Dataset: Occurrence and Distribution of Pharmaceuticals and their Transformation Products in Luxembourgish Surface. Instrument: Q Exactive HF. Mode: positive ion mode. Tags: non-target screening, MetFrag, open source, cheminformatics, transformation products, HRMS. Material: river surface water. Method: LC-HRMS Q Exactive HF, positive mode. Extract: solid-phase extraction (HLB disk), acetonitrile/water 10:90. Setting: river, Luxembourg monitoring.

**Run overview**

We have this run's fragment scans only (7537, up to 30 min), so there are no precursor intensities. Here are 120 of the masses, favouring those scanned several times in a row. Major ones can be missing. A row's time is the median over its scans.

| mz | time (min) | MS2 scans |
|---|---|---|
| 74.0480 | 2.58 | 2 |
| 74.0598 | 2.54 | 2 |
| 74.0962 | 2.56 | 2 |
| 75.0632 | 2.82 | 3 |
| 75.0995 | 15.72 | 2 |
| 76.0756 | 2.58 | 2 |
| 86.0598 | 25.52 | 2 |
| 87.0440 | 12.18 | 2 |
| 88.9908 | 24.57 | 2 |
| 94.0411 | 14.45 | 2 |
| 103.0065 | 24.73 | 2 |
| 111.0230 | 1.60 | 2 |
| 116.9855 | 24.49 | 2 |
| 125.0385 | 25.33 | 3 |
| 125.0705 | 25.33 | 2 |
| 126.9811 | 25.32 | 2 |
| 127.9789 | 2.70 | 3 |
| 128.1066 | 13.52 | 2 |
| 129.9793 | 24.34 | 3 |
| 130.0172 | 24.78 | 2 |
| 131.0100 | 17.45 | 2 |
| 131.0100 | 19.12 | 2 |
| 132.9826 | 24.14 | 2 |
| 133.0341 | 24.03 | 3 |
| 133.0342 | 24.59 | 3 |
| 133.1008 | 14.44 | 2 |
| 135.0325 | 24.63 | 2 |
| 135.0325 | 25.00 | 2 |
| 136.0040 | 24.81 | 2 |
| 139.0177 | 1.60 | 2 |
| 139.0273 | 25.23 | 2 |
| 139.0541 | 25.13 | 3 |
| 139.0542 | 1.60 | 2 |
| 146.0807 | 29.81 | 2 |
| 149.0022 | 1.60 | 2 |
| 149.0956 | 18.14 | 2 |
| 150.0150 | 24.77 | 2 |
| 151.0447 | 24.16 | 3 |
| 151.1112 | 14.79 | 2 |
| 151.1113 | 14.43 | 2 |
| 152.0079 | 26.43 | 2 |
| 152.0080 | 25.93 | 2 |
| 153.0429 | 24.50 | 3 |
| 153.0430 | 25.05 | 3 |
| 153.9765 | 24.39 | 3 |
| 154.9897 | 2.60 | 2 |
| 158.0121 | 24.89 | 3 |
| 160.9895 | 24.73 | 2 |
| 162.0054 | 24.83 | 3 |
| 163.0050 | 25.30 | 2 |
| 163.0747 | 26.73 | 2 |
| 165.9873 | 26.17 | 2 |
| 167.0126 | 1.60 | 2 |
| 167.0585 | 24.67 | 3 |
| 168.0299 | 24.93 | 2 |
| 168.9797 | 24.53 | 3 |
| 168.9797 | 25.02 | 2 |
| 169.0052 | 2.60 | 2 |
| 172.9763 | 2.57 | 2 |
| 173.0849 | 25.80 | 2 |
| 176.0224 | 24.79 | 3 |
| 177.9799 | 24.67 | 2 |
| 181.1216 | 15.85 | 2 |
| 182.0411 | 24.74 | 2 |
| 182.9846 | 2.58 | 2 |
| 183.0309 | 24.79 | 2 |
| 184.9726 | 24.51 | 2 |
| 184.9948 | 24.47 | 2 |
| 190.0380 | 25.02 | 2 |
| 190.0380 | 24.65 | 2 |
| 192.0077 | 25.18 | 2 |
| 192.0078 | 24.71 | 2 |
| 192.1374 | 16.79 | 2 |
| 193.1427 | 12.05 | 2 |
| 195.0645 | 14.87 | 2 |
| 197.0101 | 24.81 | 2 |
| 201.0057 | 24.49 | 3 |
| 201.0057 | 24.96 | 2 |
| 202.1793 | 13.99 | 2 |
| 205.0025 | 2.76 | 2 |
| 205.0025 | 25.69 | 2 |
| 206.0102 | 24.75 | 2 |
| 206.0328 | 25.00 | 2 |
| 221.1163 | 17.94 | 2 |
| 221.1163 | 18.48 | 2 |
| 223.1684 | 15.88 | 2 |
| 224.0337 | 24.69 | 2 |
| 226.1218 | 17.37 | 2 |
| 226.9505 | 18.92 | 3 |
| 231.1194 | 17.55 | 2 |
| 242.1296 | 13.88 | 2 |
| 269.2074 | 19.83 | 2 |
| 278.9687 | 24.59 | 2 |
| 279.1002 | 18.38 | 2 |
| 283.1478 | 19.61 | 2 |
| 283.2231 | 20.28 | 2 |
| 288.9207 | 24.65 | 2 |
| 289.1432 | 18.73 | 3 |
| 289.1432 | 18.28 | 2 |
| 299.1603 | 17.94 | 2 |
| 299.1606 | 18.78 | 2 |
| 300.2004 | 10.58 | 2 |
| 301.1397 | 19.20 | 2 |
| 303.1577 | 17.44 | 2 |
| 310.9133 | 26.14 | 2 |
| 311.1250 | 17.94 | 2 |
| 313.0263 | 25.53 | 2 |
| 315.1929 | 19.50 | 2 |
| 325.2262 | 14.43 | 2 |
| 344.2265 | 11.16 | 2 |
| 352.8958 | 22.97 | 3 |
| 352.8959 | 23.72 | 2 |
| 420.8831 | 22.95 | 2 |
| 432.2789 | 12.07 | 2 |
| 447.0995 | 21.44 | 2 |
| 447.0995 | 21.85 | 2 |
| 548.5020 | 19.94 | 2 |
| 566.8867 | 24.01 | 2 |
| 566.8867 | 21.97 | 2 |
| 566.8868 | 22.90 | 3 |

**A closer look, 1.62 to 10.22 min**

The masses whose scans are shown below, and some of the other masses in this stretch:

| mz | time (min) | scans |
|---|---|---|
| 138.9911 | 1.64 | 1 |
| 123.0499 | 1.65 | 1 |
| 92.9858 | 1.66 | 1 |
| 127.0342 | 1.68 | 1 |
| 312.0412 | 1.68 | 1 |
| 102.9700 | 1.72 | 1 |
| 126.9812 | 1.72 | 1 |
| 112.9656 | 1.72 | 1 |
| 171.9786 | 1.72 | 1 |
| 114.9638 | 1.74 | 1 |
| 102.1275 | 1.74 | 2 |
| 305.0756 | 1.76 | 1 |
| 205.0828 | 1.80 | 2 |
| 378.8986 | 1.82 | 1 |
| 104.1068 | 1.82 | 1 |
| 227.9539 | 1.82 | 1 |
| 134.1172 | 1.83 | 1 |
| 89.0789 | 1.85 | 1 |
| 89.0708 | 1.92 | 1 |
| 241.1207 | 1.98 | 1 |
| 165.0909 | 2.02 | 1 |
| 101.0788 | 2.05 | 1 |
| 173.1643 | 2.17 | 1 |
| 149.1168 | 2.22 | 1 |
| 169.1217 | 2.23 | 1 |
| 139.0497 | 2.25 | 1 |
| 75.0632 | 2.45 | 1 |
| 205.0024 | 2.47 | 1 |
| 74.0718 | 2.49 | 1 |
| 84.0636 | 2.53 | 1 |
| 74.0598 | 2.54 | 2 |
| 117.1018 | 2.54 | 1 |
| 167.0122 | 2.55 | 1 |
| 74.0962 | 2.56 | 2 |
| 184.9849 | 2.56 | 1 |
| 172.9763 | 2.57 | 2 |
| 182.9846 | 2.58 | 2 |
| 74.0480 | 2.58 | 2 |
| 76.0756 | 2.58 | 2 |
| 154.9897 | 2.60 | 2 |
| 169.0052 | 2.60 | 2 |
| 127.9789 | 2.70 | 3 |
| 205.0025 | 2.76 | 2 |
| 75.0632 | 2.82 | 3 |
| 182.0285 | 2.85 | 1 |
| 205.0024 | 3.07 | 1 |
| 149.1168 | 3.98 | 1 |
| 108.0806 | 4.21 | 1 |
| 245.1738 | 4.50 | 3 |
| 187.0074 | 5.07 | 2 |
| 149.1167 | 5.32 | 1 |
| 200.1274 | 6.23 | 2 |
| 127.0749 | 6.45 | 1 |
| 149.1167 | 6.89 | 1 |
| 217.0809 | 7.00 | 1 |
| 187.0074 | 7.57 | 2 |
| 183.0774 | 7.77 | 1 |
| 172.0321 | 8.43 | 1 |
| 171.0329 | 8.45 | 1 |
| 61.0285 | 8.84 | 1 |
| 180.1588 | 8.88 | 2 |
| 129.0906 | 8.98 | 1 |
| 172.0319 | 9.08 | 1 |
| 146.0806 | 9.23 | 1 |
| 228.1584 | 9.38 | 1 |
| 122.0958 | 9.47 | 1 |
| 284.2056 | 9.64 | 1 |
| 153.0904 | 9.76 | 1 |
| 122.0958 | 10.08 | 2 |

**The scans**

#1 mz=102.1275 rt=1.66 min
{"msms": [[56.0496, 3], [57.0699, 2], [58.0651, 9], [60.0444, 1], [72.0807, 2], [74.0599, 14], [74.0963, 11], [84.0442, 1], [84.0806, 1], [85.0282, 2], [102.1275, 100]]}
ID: Composition C6H16N+; not identified further. Class: Organonitrogen compounds.
Assigned peaks: 57.0699 C4H9+ (C2H7N lost) | 58.0651 C3H8N+ (C3H8 lost) | 72.0807 C4H10N+ (C2H6 lost) | 74.0963 C4H12N+ (C2H4 lost) | 102.1275 C6H16N+ (precursor)

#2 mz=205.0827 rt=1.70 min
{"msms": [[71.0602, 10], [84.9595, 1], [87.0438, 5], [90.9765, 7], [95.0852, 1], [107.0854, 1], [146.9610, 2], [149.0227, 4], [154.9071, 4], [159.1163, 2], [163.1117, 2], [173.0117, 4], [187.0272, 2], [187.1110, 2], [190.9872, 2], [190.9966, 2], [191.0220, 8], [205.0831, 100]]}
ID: Tentative composition C10H14NaO3+. Another ion of the same compound would help confirm this.

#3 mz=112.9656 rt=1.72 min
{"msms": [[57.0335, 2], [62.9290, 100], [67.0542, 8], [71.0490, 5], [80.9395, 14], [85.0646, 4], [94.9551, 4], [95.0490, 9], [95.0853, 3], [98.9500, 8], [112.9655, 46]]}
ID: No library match. No formula scored well. Precursor loses CH4O to 80.9395.

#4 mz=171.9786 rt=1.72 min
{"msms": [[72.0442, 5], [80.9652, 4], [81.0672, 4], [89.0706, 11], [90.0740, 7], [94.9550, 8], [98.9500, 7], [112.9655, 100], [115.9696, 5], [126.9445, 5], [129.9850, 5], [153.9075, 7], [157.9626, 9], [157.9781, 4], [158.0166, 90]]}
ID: Likely inorganic or metal-containing ion.

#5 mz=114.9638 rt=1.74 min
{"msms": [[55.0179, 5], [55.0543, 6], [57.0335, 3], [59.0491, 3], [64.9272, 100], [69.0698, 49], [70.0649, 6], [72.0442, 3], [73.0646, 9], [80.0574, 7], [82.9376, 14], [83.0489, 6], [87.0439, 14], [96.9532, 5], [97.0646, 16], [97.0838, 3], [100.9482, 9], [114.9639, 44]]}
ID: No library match. No formula scored well. Precursor loses CH4O to 82.9376.

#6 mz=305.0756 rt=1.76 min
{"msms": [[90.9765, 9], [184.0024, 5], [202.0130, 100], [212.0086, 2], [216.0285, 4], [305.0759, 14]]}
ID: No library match. Ranked ion formulas (unconfirmed): C14H13N2O6+, score 0.37.

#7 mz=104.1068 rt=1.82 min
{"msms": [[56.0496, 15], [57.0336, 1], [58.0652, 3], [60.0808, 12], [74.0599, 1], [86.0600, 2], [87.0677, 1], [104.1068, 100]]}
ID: Best structure, with high confidence: Choline, C[N+](C)(C)CCO (C5H14NO, [M]+).
Structure candidates for C5H14NO [M]+, most likely first: Choline, C[N+](C)(C)CCO: 96% | something else: 4%
Assigned peaks: 56.0496 C3H6N+ | 57.0336 C3H5O+ | 58.0652 C3H8N+ dimethyliminium | 60.0808 C3H10N+ protonated trimethylamine | 74.0599 C3H8NO+ (C2H6 lost) | 104.1068 C5H14NO+ (precursor)

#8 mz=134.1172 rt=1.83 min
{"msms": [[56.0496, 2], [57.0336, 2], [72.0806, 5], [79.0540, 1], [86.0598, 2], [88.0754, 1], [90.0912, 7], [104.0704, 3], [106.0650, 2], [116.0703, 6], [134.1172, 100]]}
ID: Composition C6H16NO2+; not identified further.
Structure candidates for C6H16NO2 [M]+, most likely first: bis(2-hydroxyethyl)-dimethylazanium, C[N+](C)(CCO)CCO: 13% | something else: 87%
Assigned peaks: 56.0496 C3H6N+ | 57.0336 C3H5O+ | 72.0806 C4H10N+ (C2H6O2 lost) | 86.0598 C4H8NO+ | 88.0754 C4H10NO+ (C2H6O lost) | 90.0912 C4H12NO+ (C2H4O lost) | 104.0704 C4H10NO2+ (C2H6 lost) | 134.1172 C6H16NO2+ (precursor)

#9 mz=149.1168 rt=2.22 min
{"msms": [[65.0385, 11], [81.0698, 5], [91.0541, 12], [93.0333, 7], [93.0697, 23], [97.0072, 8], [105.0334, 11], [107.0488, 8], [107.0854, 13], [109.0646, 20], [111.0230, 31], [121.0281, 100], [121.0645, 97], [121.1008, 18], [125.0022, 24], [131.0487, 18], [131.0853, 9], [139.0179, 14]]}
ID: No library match. No formula scored well.

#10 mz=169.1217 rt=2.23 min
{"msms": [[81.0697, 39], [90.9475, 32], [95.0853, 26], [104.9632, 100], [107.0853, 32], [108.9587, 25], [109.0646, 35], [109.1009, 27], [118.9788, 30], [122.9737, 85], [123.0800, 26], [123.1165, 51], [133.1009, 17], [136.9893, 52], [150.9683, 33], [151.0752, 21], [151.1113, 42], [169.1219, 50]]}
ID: Ion C10H17O2+, likely [M+H]+ of C10H16O2; structure open.

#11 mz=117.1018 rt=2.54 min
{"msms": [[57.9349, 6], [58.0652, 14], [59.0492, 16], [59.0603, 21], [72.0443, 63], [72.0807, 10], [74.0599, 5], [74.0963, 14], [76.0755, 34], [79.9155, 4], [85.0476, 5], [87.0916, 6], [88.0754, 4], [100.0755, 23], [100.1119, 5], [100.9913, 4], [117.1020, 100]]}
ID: Composition C5H13N2O+; not identified further.
Assigned peaks: 58.0652 C3H8N+ (C2H5NO lost) | 59.0492 C3H7O+ (C2H6N2 lost) | 59.0603 C2H7N2+ (C3H6O lost) | 72.0443 C3H6NO+ (C2H7N lost) | 72.0807 C4H10N+ (CH3NO lost) | 74.0599 C3H8NO+ (C2H5N lost) | 74.0963 C4H12N+ (HNCO lost) | 76.0755 C3H10NO+ (C2H3N lost) | 87.0916 C4H11N2+ (CH2O lost) | 88.0754 C4H10NO+ (CH3N lost) | 100.0755 C5H10NO+ (NH3 lost) | 117.1020 C5H13N2O+ (precursor)

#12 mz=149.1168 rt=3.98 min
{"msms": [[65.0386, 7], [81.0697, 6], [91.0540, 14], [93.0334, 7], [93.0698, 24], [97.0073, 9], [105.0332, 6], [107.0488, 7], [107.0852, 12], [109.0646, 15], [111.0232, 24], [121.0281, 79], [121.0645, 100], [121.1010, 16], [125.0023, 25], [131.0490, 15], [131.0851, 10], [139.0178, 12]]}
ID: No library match. No formula scored well.

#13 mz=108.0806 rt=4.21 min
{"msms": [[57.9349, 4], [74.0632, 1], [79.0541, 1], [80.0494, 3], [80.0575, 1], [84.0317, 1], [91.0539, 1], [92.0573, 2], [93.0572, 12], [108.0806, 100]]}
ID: Ion C7H10N+, likely [M+H]+ of C7H9N; structure open.
Structure candidates for C7H9N [M+H]+, most likely first: o-Toluidine, Cc1ccccc1N: 24% | 4-Methylaniline, Cc1ccc(N)cc1: 6% | something else: 70%
Assigned peaks: 79.0541 C6H7+ (CH3N lost) | 80.0494 C5H6N+ (C2H4 lost) | 91.0539 C7H7+ (NH3 lost) | 93.0572 C6H7N+• | 108.0806 C7H10N+ (precursor)

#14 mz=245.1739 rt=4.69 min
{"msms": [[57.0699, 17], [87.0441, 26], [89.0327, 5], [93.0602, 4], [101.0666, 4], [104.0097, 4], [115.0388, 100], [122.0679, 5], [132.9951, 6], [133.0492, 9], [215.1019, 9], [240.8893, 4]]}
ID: Ion C13H25O4+, likely [M+H]+ of C13H24O4; structure open.
Assigned peaks: 57.0699 C4H9+ | 87.0441 C4H7O2+ | 115.0388 C5H7O3+ | 133.0492 C5H9O4+

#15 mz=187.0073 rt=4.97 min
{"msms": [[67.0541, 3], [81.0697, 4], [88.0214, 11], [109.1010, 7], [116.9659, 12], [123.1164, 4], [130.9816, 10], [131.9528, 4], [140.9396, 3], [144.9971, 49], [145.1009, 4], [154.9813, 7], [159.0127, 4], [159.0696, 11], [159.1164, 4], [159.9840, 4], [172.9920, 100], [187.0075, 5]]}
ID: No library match. No formula scored well. Precursor loses C2H2O to 144.9971.

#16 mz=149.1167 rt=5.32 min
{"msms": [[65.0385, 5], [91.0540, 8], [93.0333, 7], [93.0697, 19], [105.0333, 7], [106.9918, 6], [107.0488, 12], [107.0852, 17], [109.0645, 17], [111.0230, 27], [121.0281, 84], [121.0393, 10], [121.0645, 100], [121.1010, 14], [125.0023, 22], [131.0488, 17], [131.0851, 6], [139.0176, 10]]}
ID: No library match. No formula scored well.

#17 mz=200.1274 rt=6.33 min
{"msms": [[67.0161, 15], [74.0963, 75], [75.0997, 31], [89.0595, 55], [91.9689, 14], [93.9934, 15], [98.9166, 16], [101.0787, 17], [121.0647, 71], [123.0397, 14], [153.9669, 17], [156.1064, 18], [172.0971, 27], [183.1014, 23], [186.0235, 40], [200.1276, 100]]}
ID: Tentative composition C10H18NO3+. Another ion of the same compound would help confirm this.
Assigned peaks: 89.0595 C4H9O2+ | 121.0647 C8H9O+ | 172.0971 C8H14NO3+ (C2H4 lost) | 183.1014 C10H15O3+ (NH3 lost) | 200.1276 C10H18NO3+ (precursor)

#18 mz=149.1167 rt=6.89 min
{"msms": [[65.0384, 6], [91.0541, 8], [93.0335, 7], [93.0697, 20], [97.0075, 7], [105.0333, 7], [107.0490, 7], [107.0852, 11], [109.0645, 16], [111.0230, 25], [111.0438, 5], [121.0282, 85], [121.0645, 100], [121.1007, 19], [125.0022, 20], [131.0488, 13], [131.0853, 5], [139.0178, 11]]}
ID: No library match. No formula scored well.

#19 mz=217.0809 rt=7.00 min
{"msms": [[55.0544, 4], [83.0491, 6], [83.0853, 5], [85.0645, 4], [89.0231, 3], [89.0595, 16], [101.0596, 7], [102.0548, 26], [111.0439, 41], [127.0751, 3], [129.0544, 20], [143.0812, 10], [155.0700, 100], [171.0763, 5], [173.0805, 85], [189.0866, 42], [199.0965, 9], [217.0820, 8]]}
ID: Ion C8H13N2O5+, likely [M+H]+ of C8H12N2O5; structure open.

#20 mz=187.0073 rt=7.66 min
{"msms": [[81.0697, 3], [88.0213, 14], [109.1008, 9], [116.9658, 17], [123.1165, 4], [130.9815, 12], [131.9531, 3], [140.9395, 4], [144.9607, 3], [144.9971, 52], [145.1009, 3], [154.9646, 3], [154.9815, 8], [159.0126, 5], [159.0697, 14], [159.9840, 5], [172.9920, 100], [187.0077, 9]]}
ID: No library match. No formula scored well. Precursor loses C2H2O to 144.9971.

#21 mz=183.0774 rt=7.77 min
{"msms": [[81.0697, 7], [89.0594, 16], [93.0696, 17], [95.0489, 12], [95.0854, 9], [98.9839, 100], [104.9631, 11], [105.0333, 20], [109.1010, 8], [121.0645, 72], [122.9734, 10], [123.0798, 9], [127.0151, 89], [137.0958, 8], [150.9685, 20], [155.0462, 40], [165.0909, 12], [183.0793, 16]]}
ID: [M+H]+ of C6H15O4P; a weak lead is Triethyl phosphate, CCOP(=O)(OCC)OCC or something close to it.
Structure candidates for C6H15O4P [M+H]+, most likely first: Triethyl phosphate, CCOP(=O)(OCC)OCC: 48% | something else: 52%
Assigned peaks: 81.0697 C6H9+ | 95.0489 C6H7O+ | 98.9839 H4O4P+ (C6H12 lost) | 127.0151 C2H8O4P+ (C4H8 lost) | 155.0462 C4H12O4P+ (C2H4 lost) | 183.0793 C6H16O4P+ (precursor)

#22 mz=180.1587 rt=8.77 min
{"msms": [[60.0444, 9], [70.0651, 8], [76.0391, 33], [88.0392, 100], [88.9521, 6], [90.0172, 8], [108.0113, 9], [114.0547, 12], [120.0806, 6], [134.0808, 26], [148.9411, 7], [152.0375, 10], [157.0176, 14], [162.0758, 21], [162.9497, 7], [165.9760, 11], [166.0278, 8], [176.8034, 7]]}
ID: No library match. No formula scored well.

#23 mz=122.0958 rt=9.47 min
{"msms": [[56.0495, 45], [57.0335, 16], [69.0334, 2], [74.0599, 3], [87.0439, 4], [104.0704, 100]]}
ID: Composition C8H12N+; not identified further.

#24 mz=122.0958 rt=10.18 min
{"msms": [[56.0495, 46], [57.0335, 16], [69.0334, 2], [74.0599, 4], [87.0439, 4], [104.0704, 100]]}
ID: Composition C8H12N+; not identified further.

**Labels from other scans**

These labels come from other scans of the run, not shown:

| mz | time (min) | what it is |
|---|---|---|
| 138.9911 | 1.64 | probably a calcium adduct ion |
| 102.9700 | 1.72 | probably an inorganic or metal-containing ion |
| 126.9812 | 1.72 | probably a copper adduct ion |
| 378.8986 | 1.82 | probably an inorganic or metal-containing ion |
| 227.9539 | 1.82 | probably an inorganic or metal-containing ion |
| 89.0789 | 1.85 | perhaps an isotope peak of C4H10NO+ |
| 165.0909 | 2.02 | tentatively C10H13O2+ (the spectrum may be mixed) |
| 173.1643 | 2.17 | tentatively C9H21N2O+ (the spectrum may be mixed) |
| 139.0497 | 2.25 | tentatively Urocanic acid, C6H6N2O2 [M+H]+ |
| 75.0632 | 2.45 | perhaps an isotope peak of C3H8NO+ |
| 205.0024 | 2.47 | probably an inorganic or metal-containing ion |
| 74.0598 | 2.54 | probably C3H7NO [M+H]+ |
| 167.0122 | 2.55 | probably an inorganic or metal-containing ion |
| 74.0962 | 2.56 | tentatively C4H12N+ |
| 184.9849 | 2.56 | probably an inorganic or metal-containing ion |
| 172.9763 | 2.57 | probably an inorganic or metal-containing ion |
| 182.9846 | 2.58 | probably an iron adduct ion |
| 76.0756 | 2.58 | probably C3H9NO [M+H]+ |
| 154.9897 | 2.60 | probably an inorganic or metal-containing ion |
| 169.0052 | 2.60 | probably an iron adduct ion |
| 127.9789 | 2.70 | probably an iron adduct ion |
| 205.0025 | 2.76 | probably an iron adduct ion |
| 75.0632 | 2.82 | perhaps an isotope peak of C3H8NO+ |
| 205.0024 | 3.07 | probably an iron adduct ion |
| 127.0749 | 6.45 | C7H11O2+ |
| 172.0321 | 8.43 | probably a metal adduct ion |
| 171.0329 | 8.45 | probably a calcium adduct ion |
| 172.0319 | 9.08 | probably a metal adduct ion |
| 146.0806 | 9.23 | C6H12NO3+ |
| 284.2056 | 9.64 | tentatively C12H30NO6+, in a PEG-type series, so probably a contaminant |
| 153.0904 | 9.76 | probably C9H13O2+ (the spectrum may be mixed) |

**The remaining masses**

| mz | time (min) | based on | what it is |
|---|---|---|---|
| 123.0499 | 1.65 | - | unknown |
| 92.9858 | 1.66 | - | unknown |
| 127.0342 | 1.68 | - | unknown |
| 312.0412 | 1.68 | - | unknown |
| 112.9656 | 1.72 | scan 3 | unknown |
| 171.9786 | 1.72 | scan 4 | probably an inorganic or metal-containing ion |
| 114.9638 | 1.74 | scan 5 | unknown |
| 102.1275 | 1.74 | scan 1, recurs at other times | C6H16N+ (perhaps background, or a peak's tail) |
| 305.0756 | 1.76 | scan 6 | unknown |
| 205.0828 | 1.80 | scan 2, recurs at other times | tentatively C10H14NaO3+ (perhaps background, or a peak's tail) |
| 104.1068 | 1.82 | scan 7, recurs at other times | Choline, C5H14NO [M]+ (perhaps background, or a peak's tail) |
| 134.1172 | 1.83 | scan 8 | C6H16NO2+ |
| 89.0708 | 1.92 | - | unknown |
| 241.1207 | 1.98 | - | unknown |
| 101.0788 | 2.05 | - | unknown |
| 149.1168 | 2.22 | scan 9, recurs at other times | unknown (perhaps background, or a peak's tail) |
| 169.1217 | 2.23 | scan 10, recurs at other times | probably C10H16O2 [M+H]+ (perhaps background, or a peak's tail) |
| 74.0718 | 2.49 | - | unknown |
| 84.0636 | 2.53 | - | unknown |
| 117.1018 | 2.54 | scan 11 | C5H13N2O+ |
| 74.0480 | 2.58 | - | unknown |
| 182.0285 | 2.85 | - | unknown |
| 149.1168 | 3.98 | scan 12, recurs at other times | unknown (perhaps background, or a peak's tail) |
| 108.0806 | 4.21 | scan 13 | probably C7H9N [M+H]+ |
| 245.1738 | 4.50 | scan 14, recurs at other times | probably C13H24O4 [M+H]+ (perhaps background, or a peak's tail) |
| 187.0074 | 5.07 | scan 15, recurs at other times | unknown (perhaps background, or a peak's tail) |
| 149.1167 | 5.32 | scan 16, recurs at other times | unknown (perhaps background, or a peak's tail) |
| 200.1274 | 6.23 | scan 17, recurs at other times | tentatively C10H18NO3+ (perhaps background, or a peak's tail) |
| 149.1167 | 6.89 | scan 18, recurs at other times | unknown (perhaps background, or a peak's tail) |
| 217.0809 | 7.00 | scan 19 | probably C8H12N2O5 [M+H]+ |
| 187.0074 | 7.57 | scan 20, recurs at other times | unknown (perhaps background, or a peak's tail) |
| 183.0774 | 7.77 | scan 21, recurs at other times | tentatively Triethyl phosphate or an isomer, C6H15O4P [M+H]+, usually a lab contaminant (perhaps background, or a peak's tail) |
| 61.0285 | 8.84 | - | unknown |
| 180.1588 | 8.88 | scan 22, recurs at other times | unknown (perhaps background, or a peak's tail) |
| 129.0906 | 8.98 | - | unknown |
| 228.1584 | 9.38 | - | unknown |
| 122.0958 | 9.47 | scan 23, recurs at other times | probably C8H12N+ (perhaps background, or a peak's tail) |
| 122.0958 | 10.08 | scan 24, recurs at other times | probably C8H12N+ (perhaps background, or a peak's tail) |